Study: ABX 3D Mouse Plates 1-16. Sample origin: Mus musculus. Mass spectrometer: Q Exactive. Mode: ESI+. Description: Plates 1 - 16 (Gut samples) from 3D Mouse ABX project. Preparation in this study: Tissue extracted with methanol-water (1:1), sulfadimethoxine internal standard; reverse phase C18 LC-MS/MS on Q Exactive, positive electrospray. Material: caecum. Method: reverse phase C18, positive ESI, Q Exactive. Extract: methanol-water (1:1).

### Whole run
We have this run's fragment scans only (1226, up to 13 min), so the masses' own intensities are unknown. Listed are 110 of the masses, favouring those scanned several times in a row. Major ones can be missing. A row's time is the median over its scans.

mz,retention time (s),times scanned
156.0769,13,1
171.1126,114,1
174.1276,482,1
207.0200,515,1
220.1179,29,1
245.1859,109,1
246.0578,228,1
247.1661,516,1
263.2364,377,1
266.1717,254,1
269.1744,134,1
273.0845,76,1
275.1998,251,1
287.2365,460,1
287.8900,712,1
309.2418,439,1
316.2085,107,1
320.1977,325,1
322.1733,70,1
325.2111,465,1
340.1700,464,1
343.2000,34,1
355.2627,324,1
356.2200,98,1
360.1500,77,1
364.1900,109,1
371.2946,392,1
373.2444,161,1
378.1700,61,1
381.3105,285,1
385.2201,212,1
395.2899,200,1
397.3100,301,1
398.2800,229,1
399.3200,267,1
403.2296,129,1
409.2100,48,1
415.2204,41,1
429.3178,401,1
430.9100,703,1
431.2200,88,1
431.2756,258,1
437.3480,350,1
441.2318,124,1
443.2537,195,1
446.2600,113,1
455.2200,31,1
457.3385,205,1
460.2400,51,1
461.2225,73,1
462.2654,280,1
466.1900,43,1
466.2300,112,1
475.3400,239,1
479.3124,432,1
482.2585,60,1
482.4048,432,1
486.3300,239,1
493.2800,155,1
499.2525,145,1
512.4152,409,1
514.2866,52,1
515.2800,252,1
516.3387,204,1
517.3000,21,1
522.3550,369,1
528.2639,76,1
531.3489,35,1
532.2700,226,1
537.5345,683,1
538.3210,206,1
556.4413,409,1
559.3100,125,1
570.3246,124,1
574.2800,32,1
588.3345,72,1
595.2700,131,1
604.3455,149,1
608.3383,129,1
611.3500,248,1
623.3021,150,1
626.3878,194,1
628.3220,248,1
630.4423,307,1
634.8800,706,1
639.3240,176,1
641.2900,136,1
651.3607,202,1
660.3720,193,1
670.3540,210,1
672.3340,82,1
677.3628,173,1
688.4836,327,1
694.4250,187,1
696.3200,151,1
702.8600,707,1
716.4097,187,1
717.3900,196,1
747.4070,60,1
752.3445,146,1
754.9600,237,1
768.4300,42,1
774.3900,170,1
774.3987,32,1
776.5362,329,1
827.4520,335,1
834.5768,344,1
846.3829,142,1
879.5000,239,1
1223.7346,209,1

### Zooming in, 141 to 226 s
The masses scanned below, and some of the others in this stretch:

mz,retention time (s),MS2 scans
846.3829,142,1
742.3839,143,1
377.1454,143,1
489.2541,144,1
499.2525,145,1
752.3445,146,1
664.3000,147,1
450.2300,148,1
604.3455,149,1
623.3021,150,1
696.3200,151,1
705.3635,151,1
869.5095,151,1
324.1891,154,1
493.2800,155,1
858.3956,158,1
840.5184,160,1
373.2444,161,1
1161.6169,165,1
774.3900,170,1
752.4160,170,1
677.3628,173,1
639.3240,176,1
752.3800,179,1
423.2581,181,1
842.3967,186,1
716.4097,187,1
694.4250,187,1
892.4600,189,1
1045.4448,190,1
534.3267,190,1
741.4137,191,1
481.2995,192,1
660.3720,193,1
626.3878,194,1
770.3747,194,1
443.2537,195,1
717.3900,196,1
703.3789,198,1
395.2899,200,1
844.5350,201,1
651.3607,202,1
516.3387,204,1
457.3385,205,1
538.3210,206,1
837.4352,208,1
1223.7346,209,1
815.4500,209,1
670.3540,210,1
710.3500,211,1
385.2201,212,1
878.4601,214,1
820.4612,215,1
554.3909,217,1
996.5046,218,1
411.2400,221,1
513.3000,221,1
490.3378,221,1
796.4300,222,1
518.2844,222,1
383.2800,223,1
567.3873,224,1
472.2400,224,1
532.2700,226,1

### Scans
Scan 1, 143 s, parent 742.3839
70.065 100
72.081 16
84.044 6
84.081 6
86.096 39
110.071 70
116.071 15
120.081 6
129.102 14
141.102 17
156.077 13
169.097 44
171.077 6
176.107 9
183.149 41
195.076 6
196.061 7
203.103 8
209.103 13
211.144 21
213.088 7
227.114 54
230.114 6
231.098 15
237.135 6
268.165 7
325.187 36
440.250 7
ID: By mass alone: 171.077 C7H11N2O3+, 169.097 C8H13N2O2+, 156.077 C6H10N3O2+, 141.102 C7H13N2O+, 120.081 C8H10N+, 116.071 C5H10NO2+, 110.071 C5H8N3+, 86.096 C5H12N+, 84.081 C5H10N+, 84.044 C4H6NO+, 72.081 C4H10N+, 70.065 C4H8N+. Possible markers: 110.071 (histidine immonium), 86.096 (leucine or isoleucine immonium), 70.065 (proline immonium). No formula scored well. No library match.

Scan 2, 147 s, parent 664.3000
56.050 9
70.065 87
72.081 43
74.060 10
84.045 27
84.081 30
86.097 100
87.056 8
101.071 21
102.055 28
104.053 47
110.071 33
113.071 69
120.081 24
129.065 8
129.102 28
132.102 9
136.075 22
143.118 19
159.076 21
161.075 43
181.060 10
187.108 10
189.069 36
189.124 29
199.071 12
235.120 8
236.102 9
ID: C26H46N7O11S+; most likely C26H45N7O11S as [M+H]+. No structure assigned.
Assigned peaks: 56.050 C3H6N+; 70.065 C4H8N+; 72.081 C4H10N+; 74.060 C3H8NO+; 84.045 C4H6NO+; 84.081 C5H10N+; 86.097 C5H12N+; 87.056 C3H7N2O+; 101.071 C4H9N2O+; 102.055 C4H8NO2+; 104.053 C4H10NS+; 110.071 C5H8N3+; 113.071 C5H9N2O+; 120.081 C8H10N+; 129.065 C5H9N2O2+; 132.102 C6H14NO2+; 136.075 C8H10NO+; 143.118 C7H15N2O+; 159.076 C6H11N2O3+; 161.075 C6H13N2OS+; 181.060 C8H9N2O3+; 187.108 C8H15N2O3+; 189.124 C8H17N2O3+; 199.071 C8H11N2O4+; 235.120 C11H15N4O2+

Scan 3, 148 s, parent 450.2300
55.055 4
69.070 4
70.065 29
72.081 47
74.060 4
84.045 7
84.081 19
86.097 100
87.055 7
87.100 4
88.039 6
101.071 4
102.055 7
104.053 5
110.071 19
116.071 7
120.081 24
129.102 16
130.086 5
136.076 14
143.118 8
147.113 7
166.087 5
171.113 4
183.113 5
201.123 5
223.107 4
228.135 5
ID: Ion formula probably C19H33N5NaO6+. This ion alone may not settle the call.
Assigned peaks: 70.065 C4H8N+; 72.081 C4H10N+; 84.045 C4H6NO+; 84.081 C5H10N+; 86.097 C5H12N+; 87.055 C3H7N2O+; 88.039 C3H6NO2+; 101.071 C4H9N2O+; 102.055 C4H8NO2+; 110.071 C5H8N3+; 116.071 C5H10NO2+; 120.081 C8H10N+; 130.086 C6H12NO2+; 136.076 C8H10NO+; 143.118 C7H15N2O+; 147.113 C6H15N2O2+; 166.087 C9H12NO2+; 183.113 C9H15N2O2+; 201.123 C9H17N2O3+

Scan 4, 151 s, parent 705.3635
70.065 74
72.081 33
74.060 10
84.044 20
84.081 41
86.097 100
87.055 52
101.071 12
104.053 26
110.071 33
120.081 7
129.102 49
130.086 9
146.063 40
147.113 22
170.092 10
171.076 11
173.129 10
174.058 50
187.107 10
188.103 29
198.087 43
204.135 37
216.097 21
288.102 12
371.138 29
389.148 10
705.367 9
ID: By mass alone: 173.129 C8H17N2O2+, 171.076 C7H11N2O3+, 170.092 C7H12N3O2+, 147.113 C6H15N2O2+, 130.086 C6H12NO2+, 120.081 C8H10N+, 110.071 C5H8N3+, 101.071 C4H9N2O+, 87.055 C3H7N2O+, 86.097 C5H12N+, 84.081 C5H10N+, 84.044 C4H6NO+, 74.060 C3H8NO+, 72.081 C4H10N+, 70.065 C4H8N+. Possible markers: 110.071 (histidine immonium), 86.097 (leucine or isoleucine immonium), 84.081 (lysine or pipecolate immonium). No formula scored well. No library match.

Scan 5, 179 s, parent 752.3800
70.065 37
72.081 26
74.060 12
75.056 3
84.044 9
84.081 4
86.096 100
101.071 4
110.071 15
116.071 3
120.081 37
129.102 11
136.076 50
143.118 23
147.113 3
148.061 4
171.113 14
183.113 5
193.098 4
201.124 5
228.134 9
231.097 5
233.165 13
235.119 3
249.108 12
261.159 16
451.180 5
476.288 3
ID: Ion formula probably C32H55N7NaO12+. This ion alone may not settle the call.
Assigned peaks: 70.065 C4H8N+; 72.081 C4H10N+; 74.060 C3H8NO+; 84.044 C4H6NO+; 84.081 C5H10N+; 86.096 C5H12N+; 110.071 C5H8N3+; 120.081 C8H10N+; 136.076 C8H10NO+; 143.118 C7H15N2O+; 148.061 C5H10NO4+; 171.113 C8H15N2O2+; 183.113 C9H15N2O2+; 201.124 C9H17N2O3+; 228.134 C10H18N3O3+; 233.165 C14H21N2O+; 261.159 C15H21N2O2+

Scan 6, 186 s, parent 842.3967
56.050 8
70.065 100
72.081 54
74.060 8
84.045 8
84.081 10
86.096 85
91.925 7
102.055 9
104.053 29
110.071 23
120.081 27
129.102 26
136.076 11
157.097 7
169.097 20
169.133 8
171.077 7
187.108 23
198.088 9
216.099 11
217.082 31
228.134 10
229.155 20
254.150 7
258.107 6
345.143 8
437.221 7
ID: By mass alone: 169.097 C8H13N2O2+, 136.076 C8H10NO+, 120.081 C8H10N+, 110.071 C5H8N3+, 102.055 C4H8NO2+, 86.096 C5H12N+, 84.081 C5H10N+, 84.045 C4H6NO+, 74.060 C3H8NO+, 72.081 C4H10N+, 70.065 C4H8N+, 56.050 C3H6N+. Possible markers: 120.081 (phenylalanine immonium), 110.071 (histidine immonium), 86.096 (leucine or isoleucine immonium). No formula scored well. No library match.

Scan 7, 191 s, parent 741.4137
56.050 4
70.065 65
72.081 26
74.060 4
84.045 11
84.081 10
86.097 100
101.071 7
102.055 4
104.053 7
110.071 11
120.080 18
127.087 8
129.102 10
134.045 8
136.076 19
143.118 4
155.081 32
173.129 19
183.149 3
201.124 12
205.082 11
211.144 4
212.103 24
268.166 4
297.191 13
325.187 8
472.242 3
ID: By mass alone: 173.129 C8H17N2O2+, 155.081 C7H11N2O2+, 136.076 C8H10NO+, 127.087 C6H11N2O+, 120.080 C8H10N+, 110.071 C5H8N3+, 101.071 C4H9N2O+, 86.097 C5H12N+, 84.081 C5H10N+, 84.045 C4H6NO+, 72.081 C4H10N+, 70.065 C4H8N+. Possible markers: 136.076 (tyrosine immonium), 120.080 (phenylalanine immonium), 86.097 (leucine or isoleucine immonium). No formula scored well. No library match.

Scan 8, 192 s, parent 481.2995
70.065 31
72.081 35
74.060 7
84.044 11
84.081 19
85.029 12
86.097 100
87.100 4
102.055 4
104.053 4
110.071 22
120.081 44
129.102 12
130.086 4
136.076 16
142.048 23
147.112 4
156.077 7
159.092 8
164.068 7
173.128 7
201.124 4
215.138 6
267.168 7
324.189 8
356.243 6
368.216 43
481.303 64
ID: By mass alone: 173.128 C8H17N2O2+, 159.092 C10H11N2+, 156.077 C6H10N3O2+, 136.076 C8H10NO+, 120.081 C8H10N+, 110.071 C5H8N3+, 86.097 C5H12N+, 85.029 C4H5O2+, 84.081 C5H10N+, 84.044 C4H6NO+, 74.060 C3H8NO+, 72.081 C4H10N+, 70.065 C4H8N+. Possible markers: 136.076 (tyrosine immonium), 120.081 (phenylalanine immonium), 110.071 (histidine immonium). No formula scored well. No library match.

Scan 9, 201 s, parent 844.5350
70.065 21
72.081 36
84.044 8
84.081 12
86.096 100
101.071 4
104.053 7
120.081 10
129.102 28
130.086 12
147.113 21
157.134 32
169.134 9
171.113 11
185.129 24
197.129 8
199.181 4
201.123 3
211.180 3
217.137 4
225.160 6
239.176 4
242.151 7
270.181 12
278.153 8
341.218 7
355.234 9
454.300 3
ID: By mass alone: 171.113 C8H15N2O2+, 169.134 C9H17N2O+, 157.134 C8H17N2O+, 147.113 C6H15N2O2+, 130.086 C6H12NO2+, 120.081 C8H10N+, 86.096 C5H12N+, 84.081 C5H10N+, 84.044 C4H6NO+, 72.081 C4H10N+, 70.065 C4H8N+. Possible markers: 86.096 (leucine or isoleucine immonium), 70.065 (proline immonium). No formula scored well. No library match.

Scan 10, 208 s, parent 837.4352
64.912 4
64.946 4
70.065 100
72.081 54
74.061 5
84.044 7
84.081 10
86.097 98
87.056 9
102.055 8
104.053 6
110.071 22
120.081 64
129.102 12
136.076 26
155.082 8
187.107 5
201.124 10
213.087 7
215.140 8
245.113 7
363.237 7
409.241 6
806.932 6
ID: By mass alone: 155.082 C7H11N2O2+, 136.076 C8H10NO+, 120.081 C8H10N+, 110.071 C5H8N3+, 102.055 C4H8NO2+, 87.056 C3H7N2O+, 86.097 C5H12N+, 84.081 C5H10N+, 84.044 C4H6NO+, 72.081 C4H10N+, 70.065 C4H8N+. Possible markers: 136.076 (tyrosine immonium), 120.081 (phenylalanine immonium), 110.071 (histidine immonium). No formula scored well. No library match.

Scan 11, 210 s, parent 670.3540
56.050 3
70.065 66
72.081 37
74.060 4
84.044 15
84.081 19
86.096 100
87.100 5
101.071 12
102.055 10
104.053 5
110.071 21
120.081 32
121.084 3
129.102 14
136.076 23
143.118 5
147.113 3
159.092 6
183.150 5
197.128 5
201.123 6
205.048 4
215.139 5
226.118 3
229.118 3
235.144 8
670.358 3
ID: By mass alone: 159.092 C10H11N2+, 136.076 C8H10NO+, 120.081 C8H10N+, 110.071 C5H8N3+, 102.055 C4H8NO2+, 101.071 C4H9N2O+, 86.096 C5H12N+, 84.081 C5H10N+, 84.044 C4H6NO+, 72.081 C4H10N+, 70.065 C4H8N+. Possible markers: 136.076 (tyrosine immonium), 120.081 (phenylalanine immonium), 110.071 (histidine immonium). Formula candidates: C32H52N3O12+, score 0.08. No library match.

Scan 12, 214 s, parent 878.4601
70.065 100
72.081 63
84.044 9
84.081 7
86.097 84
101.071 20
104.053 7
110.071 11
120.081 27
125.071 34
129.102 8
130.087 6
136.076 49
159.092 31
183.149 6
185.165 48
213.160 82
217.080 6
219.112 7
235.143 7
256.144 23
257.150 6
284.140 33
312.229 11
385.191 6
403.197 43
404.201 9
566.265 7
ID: By mass alone: 159.092 C10H11N2+, 136.076 C8H10NO+, 130.087 C6H12NO2+, 125.071 C6H9N2O+, 120.081 C8H10N+, 110.071 C5H8N3+, 101.071 C4H9N2O+, 86.097 C5H12N+, 84.081 C5H10N+, 84.044 C4H6NO+, 72.081 C4H10N+, 70.065 C4H8N+. Possible markers: 159.092 (tryptophan immonium), 136.076 (tyrosine immonium), 120.081 (phenylalanine immonium). No formula scored well. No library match.

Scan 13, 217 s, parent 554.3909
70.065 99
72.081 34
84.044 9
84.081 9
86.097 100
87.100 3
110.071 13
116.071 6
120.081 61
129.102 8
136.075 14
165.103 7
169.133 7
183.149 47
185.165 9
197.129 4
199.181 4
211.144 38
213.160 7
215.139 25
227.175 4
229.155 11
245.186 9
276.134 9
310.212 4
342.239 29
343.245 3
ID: C28H52N5O6+; most likely C28H51N5O6 as [M+H]+. No structure assigned.
Assigned peaks: 70.065 C4H8N+; 72.081 C4H10N+; 84.044 C4H6NO+; 84.081 C5H10N+; 86.097 C5H12N+; 110.071 C5H8N3+; 116.071 C5H10NO2+; 120.081 C8H10N+; 136.075 C8H10NO+; 165.103 C9H13N2O+; 169.133 C9H17N2O+; 183.149 C10H19N2O+; 185.165 C10H21N2O+; 199.181 C11H23N2O+; 211.144 C11H19N2O2+; 213.160 C11H21N2O2+; 215.139 C10H19N2O3+; 229.155 C11H21N2O3+; 245.186 C12H25N2O3+; 276.134 C14H18N3O3+; 310.212 C16H28N3O3+; 342.239 C17H32N3O4+

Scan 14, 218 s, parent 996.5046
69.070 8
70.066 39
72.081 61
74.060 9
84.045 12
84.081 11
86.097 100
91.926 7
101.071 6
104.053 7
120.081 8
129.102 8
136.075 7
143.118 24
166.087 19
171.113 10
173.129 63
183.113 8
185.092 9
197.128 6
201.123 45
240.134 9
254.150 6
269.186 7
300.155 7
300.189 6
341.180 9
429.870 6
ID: By mass alone: 173.129 C8H17N2O2+, 171.113 C8H15N2O2+, 166.087 C9H12NO2+, 143.118 C7H15N2O+, 120.081 C8H10N+, 101.071 C4H9N2O+, 86.097 C5H12N+, 84.081 C5H10N+, 84.045 C4H6NO+, 74.060 C3H8NO+, 72.081 C4H10N+, 70.066 C4H8N+, 69.070 C5H9+. Possible markers: 86.097 (leucine or isoleucine immonium), 70.066 (proline immonium). No formula scored well. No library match.

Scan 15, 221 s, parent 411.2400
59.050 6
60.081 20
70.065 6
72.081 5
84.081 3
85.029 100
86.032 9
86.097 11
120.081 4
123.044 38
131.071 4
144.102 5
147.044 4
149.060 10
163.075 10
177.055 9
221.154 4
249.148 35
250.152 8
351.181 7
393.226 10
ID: By mass alone: 123.044 C7H7O2+, 86.097 C5H12N+, 85.029 C4H5O2+, 70.065 C4H8N+, 60.081 C3H10N+, 59.050 C3H7O+. Possible markers: 85.029 (the acylcarnitine marker). Formula candidates: C23H31N4O3+, score 0.45. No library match.

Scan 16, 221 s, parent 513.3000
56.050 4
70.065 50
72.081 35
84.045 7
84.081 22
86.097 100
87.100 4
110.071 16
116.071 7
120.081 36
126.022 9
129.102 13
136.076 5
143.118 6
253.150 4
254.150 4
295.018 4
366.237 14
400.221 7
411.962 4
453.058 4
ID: Ion formula probably C26H45N2O6S+. This ion alone may not settle the call.
Assigned peaks: 56.050 C3H6N+; 70.065 C4H8N+; 72.081 C4H10N+; 84.045 C4H6NO+; 84.081 C5H10N+; 86.097 C5H12N+; 116.071 C5H10NO2+; 120.081 C8H10N+; 126.022 C2H8NO3S+; 136.076 C8H10NO+; 143.118 C7H15N2O+; 366.237 C25H34S+•

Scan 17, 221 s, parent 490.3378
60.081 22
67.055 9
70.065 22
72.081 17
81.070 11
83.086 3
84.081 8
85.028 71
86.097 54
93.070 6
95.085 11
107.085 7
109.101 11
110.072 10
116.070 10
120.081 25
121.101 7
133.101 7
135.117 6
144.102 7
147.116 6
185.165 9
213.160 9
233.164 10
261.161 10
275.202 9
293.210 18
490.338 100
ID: Tentatively the lipid CAR 18:1;O4 (C25H47NO8, [M+H]+). This scan alone may not settle the call.
Assigned peaks: 60.081 C3H10N+; 67.055 C5H7+; 70.065 C4H8N+; 72.081 C4H10N+; 81.070 C6H9+; 83.086 C6H11+; 84.081 C5H10N+; 85.028 C4H5O2+; 86.097 C5H12N+; 93.070 C7H9+; 95.085 C7H11+; 107.085 C8H11+; 109.101 C8H13+; 116.070 C5H10NO2+; 120.081 C8H10N+; 121.101 C9H13+; 133.101 C10H13+; 135.117 C10H15+; 144.102 C7H14NO2+; 147.116 C11H15+; 490.338 C25H48NO8+ precursor

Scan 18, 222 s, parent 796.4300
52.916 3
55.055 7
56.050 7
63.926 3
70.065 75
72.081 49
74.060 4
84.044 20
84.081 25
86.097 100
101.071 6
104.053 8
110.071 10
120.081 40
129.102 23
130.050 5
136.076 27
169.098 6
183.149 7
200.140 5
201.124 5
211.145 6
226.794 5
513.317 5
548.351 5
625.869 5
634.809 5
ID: By mass alone: 136.076 C8H10NO+, 120.081 C8H10N+, 110.071 C5H8N3+, 101.071 C4H9N2O+, 86.097 C5H12N+, 84.081 C5H10N+, 84.044 C4H6NO+, 72.081 C4H10N+, 70.065 C4H8N+, 56.050 C3H6N+, 55.055 C4H7+. Possible markers: 136.076 (tyrosine immonium), 120.081 (phenylalanine immonium), 86.097 (leucine or isoleucine immonium). No formula scored well. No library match.

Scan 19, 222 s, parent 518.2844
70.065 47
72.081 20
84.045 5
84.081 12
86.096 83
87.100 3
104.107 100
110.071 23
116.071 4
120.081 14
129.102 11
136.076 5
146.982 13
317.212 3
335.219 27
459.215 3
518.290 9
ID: Tentatively the lipid PC 15:0 (C23H46NO8P, [M+Na]+). This scan alone may not settle the call.
Assigned peaks: 70.065 C4H8N+; 72.081 C4H10N+; 84.045 C4H6NO+; 84.081 C5H10N+; 86.096 C5H12N+; 104.107 C5H14NO+; 120.081 C8H10N+; 136.076 C8H10NO+; 146.982 C2H5NaO4P+; 335.219 C18H32NaO4+ loss of C5H14NO4P; 518.290 C23H46NNaO8P+ precursor

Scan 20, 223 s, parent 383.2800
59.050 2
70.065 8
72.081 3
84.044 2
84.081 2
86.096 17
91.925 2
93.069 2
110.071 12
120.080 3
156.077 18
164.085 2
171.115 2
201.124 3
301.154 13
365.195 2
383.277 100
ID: By mass alone: 156.077 C6H10N3O2+, 120.080 C8H10N+, 110.071 C5H8N3+, 93.069 C7H9+, 86.096 C5H12N+, 84.081 C5H10N+, 84.044 C4H6NO+, 72.081 C4H10N+, 70.065 C4H8N+, 59.050 C3H7O+. Possible markers: 120.080 (phenylalanine immonium), 110.071 (histidine immonium), 86.096 (leucine or isoleucine immonium). No formula scored well. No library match.

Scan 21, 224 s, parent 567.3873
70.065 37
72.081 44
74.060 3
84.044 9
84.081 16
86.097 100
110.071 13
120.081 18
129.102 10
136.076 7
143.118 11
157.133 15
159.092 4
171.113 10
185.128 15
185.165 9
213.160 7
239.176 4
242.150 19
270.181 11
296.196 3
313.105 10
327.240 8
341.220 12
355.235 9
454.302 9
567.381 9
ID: Ion formula probably C28H51N6O6+. This ion alone may not settle the call.
Assigned peaks: 70.065 C4H8N+; 72.081 C4H10N+; 84.044 C4H6NO+; 84.081 C5H10N+; 86.097 C5H12N+; 110.071 C5H8N3+; 120.081 C8H10N+; 136.076 C8H10NO+; 143.118 C7H15N2O+; 157.133 C8H17N2O+; 171.113 C8H15N2O2+; 185.128 C9H17N2O2+; 185.165 C10H21N2O+; 213.160 C11H21N2O2+; 239.176 C13H23N2O2+; 242.150 C11H20N3O3+; 270.181 C13H24N3O3+; 327.240 C16H31N4O3+; 341.220 C18H31NO5+•; 355.235 C17H31N4O4+; 454.302 C22H40N5O5+ loss of C6H11NO; 567.381 C28H51N6O6+ precursor

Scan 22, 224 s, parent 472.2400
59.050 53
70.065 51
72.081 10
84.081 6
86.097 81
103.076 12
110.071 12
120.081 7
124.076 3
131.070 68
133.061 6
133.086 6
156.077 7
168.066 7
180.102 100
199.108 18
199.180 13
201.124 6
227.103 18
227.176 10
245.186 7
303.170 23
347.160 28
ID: Ion formula probably C20H34N5O8+. This ion alone may not settle the call.
Assigned peaks: 59.050 C3H7O+; 70.065 C4H8N+; 72.081 C4H10N+; 84.081 C5H10N+; 86.097 C5H12N+; 103.076 C5H11O2+; 110.071 C5H8N3+; 120.081 C8H10N+; 131.070 C6H11O3+; 133.061 C4H9N2O3+; 133.086 C6H13O3+; 156.077 C6H10N3O2+; 168.066 C8H10NO3+; 180.102 C10H14NO2+; 199.108 C9H15N2O3+; 199.180 C11H23N2O+; 201.124 C9H17N2O3+; 227.103 C10H15N2O4+; 227.176 C12H23N2O2+; 245.186 C12H25N2O3+; 303.170 C17H23N2O3+ loss of C3H11N3O5; 347.160 C18H23N2O5+

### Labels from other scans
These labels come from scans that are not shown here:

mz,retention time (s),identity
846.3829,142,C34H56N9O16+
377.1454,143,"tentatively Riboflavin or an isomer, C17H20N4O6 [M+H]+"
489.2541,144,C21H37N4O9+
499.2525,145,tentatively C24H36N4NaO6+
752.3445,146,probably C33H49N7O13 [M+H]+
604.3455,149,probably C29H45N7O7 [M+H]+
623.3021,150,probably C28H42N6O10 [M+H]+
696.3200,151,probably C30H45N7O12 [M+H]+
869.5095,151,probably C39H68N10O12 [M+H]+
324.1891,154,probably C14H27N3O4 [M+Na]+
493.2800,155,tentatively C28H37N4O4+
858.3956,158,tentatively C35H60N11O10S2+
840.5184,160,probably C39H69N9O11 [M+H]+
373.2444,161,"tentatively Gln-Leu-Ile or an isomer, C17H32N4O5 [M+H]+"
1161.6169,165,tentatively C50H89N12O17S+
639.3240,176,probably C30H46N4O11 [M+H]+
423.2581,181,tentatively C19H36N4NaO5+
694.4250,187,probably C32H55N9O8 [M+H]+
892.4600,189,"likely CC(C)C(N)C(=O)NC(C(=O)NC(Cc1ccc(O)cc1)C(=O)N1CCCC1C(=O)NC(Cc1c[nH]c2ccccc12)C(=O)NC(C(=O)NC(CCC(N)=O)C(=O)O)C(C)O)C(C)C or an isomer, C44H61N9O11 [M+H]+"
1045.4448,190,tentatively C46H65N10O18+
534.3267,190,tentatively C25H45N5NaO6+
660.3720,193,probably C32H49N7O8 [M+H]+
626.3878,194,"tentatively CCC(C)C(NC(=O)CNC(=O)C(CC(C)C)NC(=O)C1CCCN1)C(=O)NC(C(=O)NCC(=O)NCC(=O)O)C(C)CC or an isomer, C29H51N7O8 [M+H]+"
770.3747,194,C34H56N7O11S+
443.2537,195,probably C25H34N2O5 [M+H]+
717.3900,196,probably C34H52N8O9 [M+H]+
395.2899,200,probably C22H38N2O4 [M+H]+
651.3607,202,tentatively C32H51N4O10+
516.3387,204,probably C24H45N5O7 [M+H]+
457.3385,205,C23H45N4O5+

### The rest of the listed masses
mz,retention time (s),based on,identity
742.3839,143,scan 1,not assigned
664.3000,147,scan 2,probably C26H45N7O11S [M+H]+
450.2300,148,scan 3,tentatively C19H33N5NaO6+
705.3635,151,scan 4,not assigned
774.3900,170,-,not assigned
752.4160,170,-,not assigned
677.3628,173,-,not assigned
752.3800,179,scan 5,tentatively C32H55N7NaO12+
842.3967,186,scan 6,not assigned
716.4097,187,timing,probably [M+Na]+ of the molecule that gives 694.4250 (C32H55N9O8)
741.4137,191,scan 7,not assigned
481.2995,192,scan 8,not assigned
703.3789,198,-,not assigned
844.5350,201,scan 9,not assigned
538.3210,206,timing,probably [M+Na]+ of the molecule that gives 516.3387 (C24H45N5O7)
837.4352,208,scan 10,not assigned
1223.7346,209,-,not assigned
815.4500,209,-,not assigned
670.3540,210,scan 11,not assigned
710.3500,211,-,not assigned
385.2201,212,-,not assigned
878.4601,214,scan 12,not assigned
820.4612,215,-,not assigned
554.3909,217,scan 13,probably C28H51N5O6 [M+H]+
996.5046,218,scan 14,not assigned
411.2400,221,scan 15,not assigned
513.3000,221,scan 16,tentatively C26H45N2O6S+
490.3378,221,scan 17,"tentatively CAR 18:1;O4, C25H47NO8 [M+H]+"
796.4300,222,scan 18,not assigned
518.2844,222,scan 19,"tentatively PC 15:0, C23H46NO8P [M+Na]+"
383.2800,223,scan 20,not assigned
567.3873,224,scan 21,tentatively C28H51N6O6+
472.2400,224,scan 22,tentatively C20H34N5O8+
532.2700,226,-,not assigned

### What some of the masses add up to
- At 187 s, 2 masses probably come from one molecule, C32H55N9O8: 694.4250 [M+H]+ and 716.4097 [M+Na]+.
- At 204 s, 2 masses probably come from one molecule, C24H45N5O7: 516.3387 [M+H]+ and 538.3210 [M+Na]+.